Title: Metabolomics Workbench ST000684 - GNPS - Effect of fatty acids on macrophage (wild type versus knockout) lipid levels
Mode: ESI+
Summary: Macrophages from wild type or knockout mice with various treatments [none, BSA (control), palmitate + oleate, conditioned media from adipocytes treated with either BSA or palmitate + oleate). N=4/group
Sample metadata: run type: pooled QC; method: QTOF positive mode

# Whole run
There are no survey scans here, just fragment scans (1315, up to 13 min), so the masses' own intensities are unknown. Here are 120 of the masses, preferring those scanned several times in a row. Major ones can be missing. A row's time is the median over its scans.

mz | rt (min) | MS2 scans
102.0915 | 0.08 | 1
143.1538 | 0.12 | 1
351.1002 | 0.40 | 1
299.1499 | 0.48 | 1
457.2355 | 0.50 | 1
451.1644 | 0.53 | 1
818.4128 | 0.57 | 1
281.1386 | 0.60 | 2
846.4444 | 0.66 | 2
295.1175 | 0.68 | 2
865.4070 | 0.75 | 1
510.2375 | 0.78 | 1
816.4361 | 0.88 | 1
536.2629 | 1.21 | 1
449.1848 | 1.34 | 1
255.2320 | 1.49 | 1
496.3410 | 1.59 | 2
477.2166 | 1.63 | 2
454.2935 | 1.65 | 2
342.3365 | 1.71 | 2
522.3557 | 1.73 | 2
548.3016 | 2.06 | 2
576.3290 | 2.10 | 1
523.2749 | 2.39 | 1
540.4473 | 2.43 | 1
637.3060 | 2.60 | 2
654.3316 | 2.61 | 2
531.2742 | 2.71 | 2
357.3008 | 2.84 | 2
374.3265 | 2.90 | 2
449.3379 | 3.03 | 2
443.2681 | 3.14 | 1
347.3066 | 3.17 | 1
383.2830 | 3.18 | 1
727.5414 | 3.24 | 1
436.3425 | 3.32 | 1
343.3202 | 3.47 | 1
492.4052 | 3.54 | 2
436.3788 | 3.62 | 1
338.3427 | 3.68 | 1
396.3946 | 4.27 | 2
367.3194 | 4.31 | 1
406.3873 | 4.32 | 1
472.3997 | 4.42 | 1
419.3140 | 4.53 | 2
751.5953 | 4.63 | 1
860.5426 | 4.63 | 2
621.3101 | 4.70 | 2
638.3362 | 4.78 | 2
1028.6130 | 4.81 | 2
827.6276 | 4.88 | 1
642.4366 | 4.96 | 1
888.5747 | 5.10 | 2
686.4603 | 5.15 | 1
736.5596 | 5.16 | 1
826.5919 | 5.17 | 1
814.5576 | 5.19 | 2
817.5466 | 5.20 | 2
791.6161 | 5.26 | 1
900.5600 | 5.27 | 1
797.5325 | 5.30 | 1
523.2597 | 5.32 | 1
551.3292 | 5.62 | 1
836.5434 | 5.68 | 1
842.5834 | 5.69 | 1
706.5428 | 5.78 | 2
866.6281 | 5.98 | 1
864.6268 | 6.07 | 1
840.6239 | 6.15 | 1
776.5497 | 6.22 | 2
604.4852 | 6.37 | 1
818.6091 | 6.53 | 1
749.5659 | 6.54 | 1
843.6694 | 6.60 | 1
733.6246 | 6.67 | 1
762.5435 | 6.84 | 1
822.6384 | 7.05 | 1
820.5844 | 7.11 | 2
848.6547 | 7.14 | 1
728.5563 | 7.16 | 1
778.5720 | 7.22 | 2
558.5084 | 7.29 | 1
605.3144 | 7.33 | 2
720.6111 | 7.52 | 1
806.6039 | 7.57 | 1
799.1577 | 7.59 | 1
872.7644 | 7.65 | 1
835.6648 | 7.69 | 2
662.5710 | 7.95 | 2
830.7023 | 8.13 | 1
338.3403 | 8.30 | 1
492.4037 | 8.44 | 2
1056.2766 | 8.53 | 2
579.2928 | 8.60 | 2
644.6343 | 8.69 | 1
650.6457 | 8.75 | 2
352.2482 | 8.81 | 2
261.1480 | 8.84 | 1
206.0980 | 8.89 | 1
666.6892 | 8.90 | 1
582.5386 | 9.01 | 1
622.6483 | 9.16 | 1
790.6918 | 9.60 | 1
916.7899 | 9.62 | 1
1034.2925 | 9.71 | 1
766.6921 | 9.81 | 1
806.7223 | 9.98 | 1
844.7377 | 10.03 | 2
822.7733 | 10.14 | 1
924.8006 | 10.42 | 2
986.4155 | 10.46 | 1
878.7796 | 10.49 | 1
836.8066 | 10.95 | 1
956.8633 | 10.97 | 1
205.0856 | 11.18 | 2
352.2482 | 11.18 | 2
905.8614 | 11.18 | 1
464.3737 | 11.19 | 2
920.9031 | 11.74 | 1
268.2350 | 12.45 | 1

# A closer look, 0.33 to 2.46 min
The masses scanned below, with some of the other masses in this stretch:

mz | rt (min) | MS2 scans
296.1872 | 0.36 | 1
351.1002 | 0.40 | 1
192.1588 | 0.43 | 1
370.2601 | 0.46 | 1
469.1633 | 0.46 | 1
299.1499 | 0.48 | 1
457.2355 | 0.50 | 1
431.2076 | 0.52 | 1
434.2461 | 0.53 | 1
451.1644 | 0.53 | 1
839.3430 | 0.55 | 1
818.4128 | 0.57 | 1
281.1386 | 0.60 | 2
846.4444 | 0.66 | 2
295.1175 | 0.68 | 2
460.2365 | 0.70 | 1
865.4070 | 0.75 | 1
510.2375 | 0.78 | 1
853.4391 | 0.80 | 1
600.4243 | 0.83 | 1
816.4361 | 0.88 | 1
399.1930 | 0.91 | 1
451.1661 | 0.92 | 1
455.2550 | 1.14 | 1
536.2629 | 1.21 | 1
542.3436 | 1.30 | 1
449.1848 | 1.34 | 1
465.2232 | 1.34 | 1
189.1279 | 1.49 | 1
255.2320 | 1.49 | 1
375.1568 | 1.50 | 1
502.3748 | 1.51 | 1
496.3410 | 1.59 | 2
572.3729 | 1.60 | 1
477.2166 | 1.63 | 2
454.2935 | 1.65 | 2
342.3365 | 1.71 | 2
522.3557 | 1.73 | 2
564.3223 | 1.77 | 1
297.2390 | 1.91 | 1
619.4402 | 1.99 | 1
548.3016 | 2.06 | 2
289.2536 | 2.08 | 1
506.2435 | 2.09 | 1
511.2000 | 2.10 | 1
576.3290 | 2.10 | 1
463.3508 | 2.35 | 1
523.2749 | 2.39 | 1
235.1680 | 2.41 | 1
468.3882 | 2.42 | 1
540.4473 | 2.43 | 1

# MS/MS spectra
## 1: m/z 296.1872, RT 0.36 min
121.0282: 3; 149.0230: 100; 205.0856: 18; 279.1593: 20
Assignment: Likely Dibutyl phthalate, CCCCOC(=O)c1ccccc1C(=O)OCCCC or a close isomer (C16H22O4, [M+NH4]+). Class: Benzene and substituted derivatives.
Structure candidates for C16H22O4 [M+NH4]+, most likely first: Dibutyl phthalate, CCCCOC(=O)c1ccccc1C(=O)OCCCC: 0.45; Diisobutyl phthalate, CC(C)COC(=O)c1ccccc1C(=O)OCC(C)C: 0.03; not listed: 0.52
Fragment ions: 149.0230: C8H5O3+; 279.1593: C16H23O4+ (loss of NH3)

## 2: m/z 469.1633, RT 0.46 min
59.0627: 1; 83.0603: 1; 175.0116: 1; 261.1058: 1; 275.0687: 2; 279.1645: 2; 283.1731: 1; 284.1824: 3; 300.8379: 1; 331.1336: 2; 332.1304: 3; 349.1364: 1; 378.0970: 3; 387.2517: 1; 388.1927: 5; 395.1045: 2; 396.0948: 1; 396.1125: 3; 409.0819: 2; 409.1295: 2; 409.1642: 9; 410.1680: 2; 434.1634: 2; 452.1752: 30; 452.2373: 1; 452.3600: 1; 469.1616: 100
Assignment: Ion formula C24H30KO7+; adduct and structure open. Another ion of the same compound would help confirm this.

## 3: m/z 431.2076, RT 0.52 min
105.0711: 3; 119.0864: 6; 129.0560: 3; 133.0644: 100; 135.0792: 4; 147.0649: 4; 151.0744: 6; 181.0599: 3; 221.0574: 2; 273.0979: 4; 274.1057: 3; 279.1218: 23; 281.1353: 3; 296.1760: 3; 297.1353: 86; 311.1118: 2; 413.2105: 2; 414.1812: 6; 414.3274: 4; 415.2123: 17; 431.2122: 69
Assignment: Tentative formulas, best first: C25H27N4O3+ 0.74. The first would be C25H26N4O3 as [M+H]+. Assuming C25H27N4O3+: assigned product ions: 414.1812 C25H24N3O3+, 297.1353 C16H17N4O2+, 279.1218 C16H15N4O+, 273.0979 C13H13N4O3+, 151.0744 C9H11O2+, 133.0644 C9H9O+, 119.0864 C9H11+. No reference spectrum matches.

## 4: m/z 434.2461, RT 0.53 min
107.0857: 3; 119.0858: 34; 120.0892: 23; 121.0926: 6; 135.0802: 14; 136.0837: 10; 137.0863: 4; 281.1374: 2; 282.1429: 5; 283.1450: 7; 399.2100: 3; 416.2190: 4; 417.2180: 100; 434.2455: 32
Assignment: Losses from the precursor: NH3 to 417.2180. Fragments with one fitting formula: 119.0858 C9H11+. Tentative formulas, best first: C23H36N3O3S+ 0.37. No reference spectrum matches.

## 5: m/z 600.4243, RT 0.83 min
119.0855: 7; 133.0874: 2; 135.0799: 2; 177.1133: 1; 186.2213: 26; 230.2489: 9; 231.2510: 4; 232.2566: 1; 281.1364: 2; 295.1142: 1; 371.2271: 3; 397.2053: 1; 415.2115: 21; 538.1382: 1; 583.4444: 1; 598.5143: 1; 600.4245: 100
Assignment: Fragments with one fitting formula: 119.0855 C9H11+. Tentative formulas, best first: C29H63NO9P+ 0.31; C36H58NO6+ 0.15. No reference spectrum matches.

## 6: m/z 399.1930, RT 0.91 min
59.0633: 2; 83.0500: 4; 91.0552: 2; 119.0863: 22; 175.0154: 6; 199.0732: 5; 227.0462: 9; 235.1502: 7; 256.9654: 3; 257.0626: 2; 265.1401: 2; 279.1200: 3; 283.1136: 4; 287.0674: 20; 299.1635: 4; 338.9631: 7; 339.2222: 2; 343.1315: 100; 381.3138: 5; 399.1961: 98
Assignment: Losses from the precursor: C4H8 to 343.1315. Fragments with one fitting formula: 119.0863 C9H11+. No formula scored well. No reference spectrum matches.

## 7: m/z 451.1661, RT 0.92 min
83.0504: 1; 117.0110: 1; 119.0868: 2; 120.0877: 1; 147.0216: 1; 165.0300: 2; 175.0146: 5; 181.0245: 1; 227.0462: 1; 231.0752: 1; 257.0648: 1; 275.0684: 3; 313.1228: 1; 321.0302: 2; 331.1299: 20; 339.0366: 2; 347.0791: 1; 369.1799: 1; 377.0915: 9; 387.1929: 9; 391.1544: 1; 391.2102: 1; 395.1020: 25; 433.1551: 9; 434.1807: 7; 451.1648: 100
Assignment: Losses from the precursor: H2O to 433.1551, C4H8 to 395.1020. No formula scored well. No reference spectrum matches.

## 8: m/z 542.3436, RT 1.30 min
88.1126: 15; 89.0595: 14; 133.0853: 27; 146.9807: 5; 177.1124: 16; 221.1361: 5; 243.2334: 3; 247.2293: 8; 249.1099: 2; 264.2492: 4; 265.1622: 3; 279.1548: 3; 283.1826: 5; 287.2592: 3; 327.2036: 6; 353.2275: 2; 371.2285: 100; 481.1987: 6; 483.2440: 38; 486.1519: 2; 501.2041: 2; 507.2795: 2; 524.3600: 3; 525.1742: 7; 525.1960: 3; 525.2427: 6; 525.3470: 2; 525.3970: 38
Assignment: Fragments with one fitting formula: 89.0595 C4H9O2+, 88.1126 C5H14N+. No formula scored well. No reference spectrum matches.

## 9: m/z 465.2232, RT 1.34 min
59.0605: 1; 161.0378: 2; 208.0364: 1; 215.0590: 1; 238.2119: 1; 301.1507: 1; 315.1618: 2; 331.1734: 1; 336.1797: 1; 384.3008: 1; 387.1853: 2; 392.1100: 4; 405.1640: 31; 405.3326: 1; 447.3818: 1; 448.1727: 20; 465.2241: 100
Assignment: Ion C26H34NaO6+, likely [M+Na]+ of C26H34O6; structure open. Another ion of the same compound would help confirm this.
Fragment ions: 315.1618: C19H23O4+; 405.1640: C23H26NaO5+ (loss of C3H8O); 465.2241: precursor

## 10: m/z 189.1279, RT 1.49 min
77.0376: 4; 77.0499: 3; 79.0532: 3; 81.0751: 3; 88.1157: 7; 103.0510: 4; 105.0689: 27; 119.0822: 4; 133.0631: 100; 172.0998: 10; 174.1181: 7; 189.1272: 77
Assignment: Best ion formula, uncertain: C13H17O+. The call may need more than this one scan.

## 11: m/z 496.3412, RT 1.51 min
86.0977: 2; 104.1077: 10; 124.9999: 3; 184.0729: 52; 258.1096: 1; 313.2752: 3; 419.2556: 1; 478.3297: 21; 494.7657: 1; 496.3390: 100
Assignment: LPC 16:0, C24H50NO7P, [M+H]+; lysophosphatidylcholine by its class-specific fragments.
Fragment ions: 104.1077: C5H14NO+; 124.9999: C2H6O4P+; 184.0729: C5H15NO4P+; 313.2752: C19H37O3+; 478.3297: C24H49NO6P+ (loss of H2O); 496.3390: precursor

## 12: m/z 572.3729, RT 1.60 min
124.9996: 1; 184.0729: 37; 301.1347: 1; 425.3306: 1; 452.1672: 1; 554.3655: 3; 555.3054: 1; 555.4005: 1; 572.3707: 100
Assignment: Best ion formula, uncertain: C30H55NO7P+.
Fragment ions: 184.0729: C5H15NO4P+; 554.3655: C30H53NO6P+ (loss of H2O); 572.3707: precursor

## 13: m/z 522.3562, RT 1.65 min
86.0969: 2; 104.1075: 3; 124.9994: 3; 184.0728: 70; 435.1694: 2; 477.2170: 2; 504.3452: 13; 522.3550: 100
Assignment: Lipid: LPC 18:1 (C26H52NO7P, [M+H]+).
Fragment ions: 104.1075: C5H14NO+; 124.9994: C2H6O4P+; 184.0728: C5H15NO4P+; 504.3452: C26H51NO6P+ (loss of H2O); 522.3550: precursor

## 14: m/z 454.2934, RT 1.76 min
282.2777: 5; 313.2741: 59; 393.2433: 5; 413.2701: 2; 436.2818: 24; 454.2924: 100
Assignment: Level 3: LPE 16:0 | C21H44NO7P | [M+H]+.
Fragment ions: 282.2777: C18H36NO+; 313.2741: C19H37O3+; 393.2433: C19H38O6P+ (loss of C2H7NO); 436.2818: C21H43NO6P+ (loss of H2O); 454.2924: precursor

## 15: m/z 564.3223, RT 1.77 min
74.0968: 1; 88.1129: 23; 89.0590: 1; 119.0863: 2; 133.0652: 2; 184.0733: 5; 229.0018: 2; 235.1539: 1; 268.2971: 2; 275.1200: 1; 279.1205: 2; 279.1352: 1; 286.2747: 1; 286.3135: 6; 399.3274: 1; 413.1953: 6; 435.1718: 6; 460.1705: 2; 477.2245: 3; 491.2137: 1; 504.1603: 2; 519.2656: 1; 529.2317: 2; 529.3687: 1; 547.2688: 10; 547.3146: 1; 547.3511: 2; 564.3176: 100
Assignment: Fragments with one fitting formula: 119.0863 C9H11+, 88.1129 C5H14N+. No formula scored well. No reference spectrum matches.

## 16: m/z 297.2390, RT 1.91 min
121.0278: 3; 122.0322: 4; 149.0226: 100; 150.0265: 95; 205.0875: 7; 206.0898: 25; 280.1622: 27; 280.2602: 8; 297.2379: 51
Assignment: Ion formula C16H34NaO3+; adduct and structure open. Another ion of the same compound would help confirm this.

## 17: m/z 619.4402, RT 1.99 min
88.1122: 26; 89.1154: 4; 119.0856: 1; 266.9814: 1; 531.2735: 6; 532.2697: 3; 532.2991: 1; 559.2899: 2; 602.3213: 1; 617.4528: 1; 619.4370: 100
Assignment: Best ion formula, uncertain: C31H64NaO10+. Another ion of the same compound would help confirm this.

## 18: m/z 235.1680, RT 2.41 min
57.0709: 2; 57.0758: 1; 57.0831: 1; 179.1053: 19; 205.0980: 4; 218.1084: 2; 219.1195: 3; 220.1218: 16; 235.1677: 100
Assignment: [M+H]+ of C15H22O2, probably 3,5-Ditert-butyl-4-hydroxybenzaldehyde, CC(C)(C)c1cc(C=O)cc(C(C)(C)C)c1O.

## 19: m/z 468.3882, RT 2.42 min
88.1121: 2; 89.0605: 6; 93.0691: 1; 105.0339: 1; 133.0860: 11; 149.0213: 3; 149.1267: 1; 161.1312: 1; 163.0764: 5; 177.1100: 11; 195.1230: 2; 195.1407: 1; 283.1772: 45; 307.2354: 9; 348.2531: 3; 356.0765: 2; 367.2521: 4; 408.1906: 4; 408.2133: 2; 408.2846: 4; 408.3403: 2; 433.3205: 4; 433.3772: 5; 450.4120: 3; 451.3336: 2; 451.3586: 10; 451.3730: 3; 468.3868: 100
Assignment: Fragments with one fitting formula: 89.0605 C4H9O2+, 88.1121 C5H14N+. No formula scored well. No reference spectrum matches.

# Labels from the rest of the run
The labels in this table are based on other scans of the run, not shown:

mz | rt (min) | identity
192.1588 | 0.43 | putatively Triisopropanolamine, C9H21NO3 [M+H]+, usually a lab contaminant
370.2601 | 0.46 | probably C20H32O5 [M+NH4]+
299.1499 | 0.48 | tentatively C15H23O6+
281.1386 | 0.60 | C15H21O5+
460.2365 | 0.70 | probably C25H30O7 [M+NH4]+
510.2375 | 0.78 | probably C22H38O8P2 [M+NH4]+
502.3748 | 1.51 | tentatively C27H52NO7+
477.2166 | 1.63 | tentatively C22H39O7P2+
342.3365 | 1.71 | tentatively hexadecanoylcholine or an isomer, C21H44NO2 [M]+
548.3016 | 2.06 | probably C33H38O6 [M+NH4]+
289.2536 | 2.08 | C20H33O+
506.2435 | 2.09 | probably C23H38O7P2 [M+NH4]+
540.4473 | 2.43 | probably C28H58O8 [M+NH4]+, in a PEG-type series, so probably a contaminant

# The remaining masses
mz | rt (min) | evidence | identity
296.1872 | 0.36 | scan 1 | likely Dibutyl phthalate or an isomer, C16H22O4 [M+NH4]+, usually a lab contaminant
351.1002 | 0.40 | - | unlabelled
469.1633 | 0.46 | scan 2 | probably C24H30KO7+
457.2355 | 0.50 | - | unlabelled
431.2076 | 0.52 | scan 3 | unlabelled
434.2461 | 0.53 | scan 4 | unlabelled
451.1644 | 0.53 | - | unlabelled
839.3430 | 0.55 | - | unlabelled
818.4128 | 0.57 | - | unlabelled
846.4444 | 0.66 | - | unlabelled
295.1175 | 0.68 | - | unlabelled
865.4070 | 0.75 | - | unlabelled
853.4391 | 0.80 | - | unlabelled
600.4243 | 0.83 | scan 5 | unlabelled
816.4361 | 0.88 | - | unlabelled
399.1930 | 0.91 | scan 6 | unlabelled
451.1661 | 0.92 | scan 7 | unlabelled
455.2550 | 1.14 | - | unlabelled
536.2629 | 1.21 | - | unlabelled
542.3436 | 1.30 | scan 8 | unlabelled
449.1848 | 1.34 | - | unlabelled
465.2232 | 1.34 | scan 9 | probably C26H34O6 [M+Na]+
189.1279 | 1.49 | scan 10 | tentatively C13H17O+
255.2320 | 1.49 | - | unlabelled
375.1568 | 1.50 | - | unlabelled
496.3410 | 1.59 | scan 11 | LPC 16:0, C24H50NO7P [M+H]+
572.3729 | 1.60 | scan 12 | tentatively C30H55NO7P+
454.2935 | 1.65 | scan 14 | LPE 16:0, C21H44NO7P [M+H]+
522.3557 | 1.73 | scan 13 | LPC 18:1, C26H52NO7P [M+H]+
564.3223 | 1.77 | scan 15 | unlabelled
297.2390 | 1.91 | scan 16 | probably C16H34NaO3+
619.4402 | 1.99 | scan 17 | tentatively C31H64NaO10+
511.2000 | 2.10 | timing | probably [M+Na]+ of the molecule that gives 506.2435 (C23H38O7P2)
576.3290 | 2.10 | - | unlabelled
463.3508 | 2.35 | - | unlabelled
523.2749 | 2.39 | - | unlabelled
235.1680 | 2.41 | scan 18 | likely 3,5-Ditert-butyl-4-hydroxybenzaldehyde, C15H22O2 [M+H]+, usually a lab contaminant
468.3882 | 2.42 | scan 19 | unlabelled

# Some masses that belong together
- At 2.09 min, 2 masses probably come from one molecule, C23H38O7P2: 506.2435 [M+NH4]+ and 511.2000 [M+Na]+.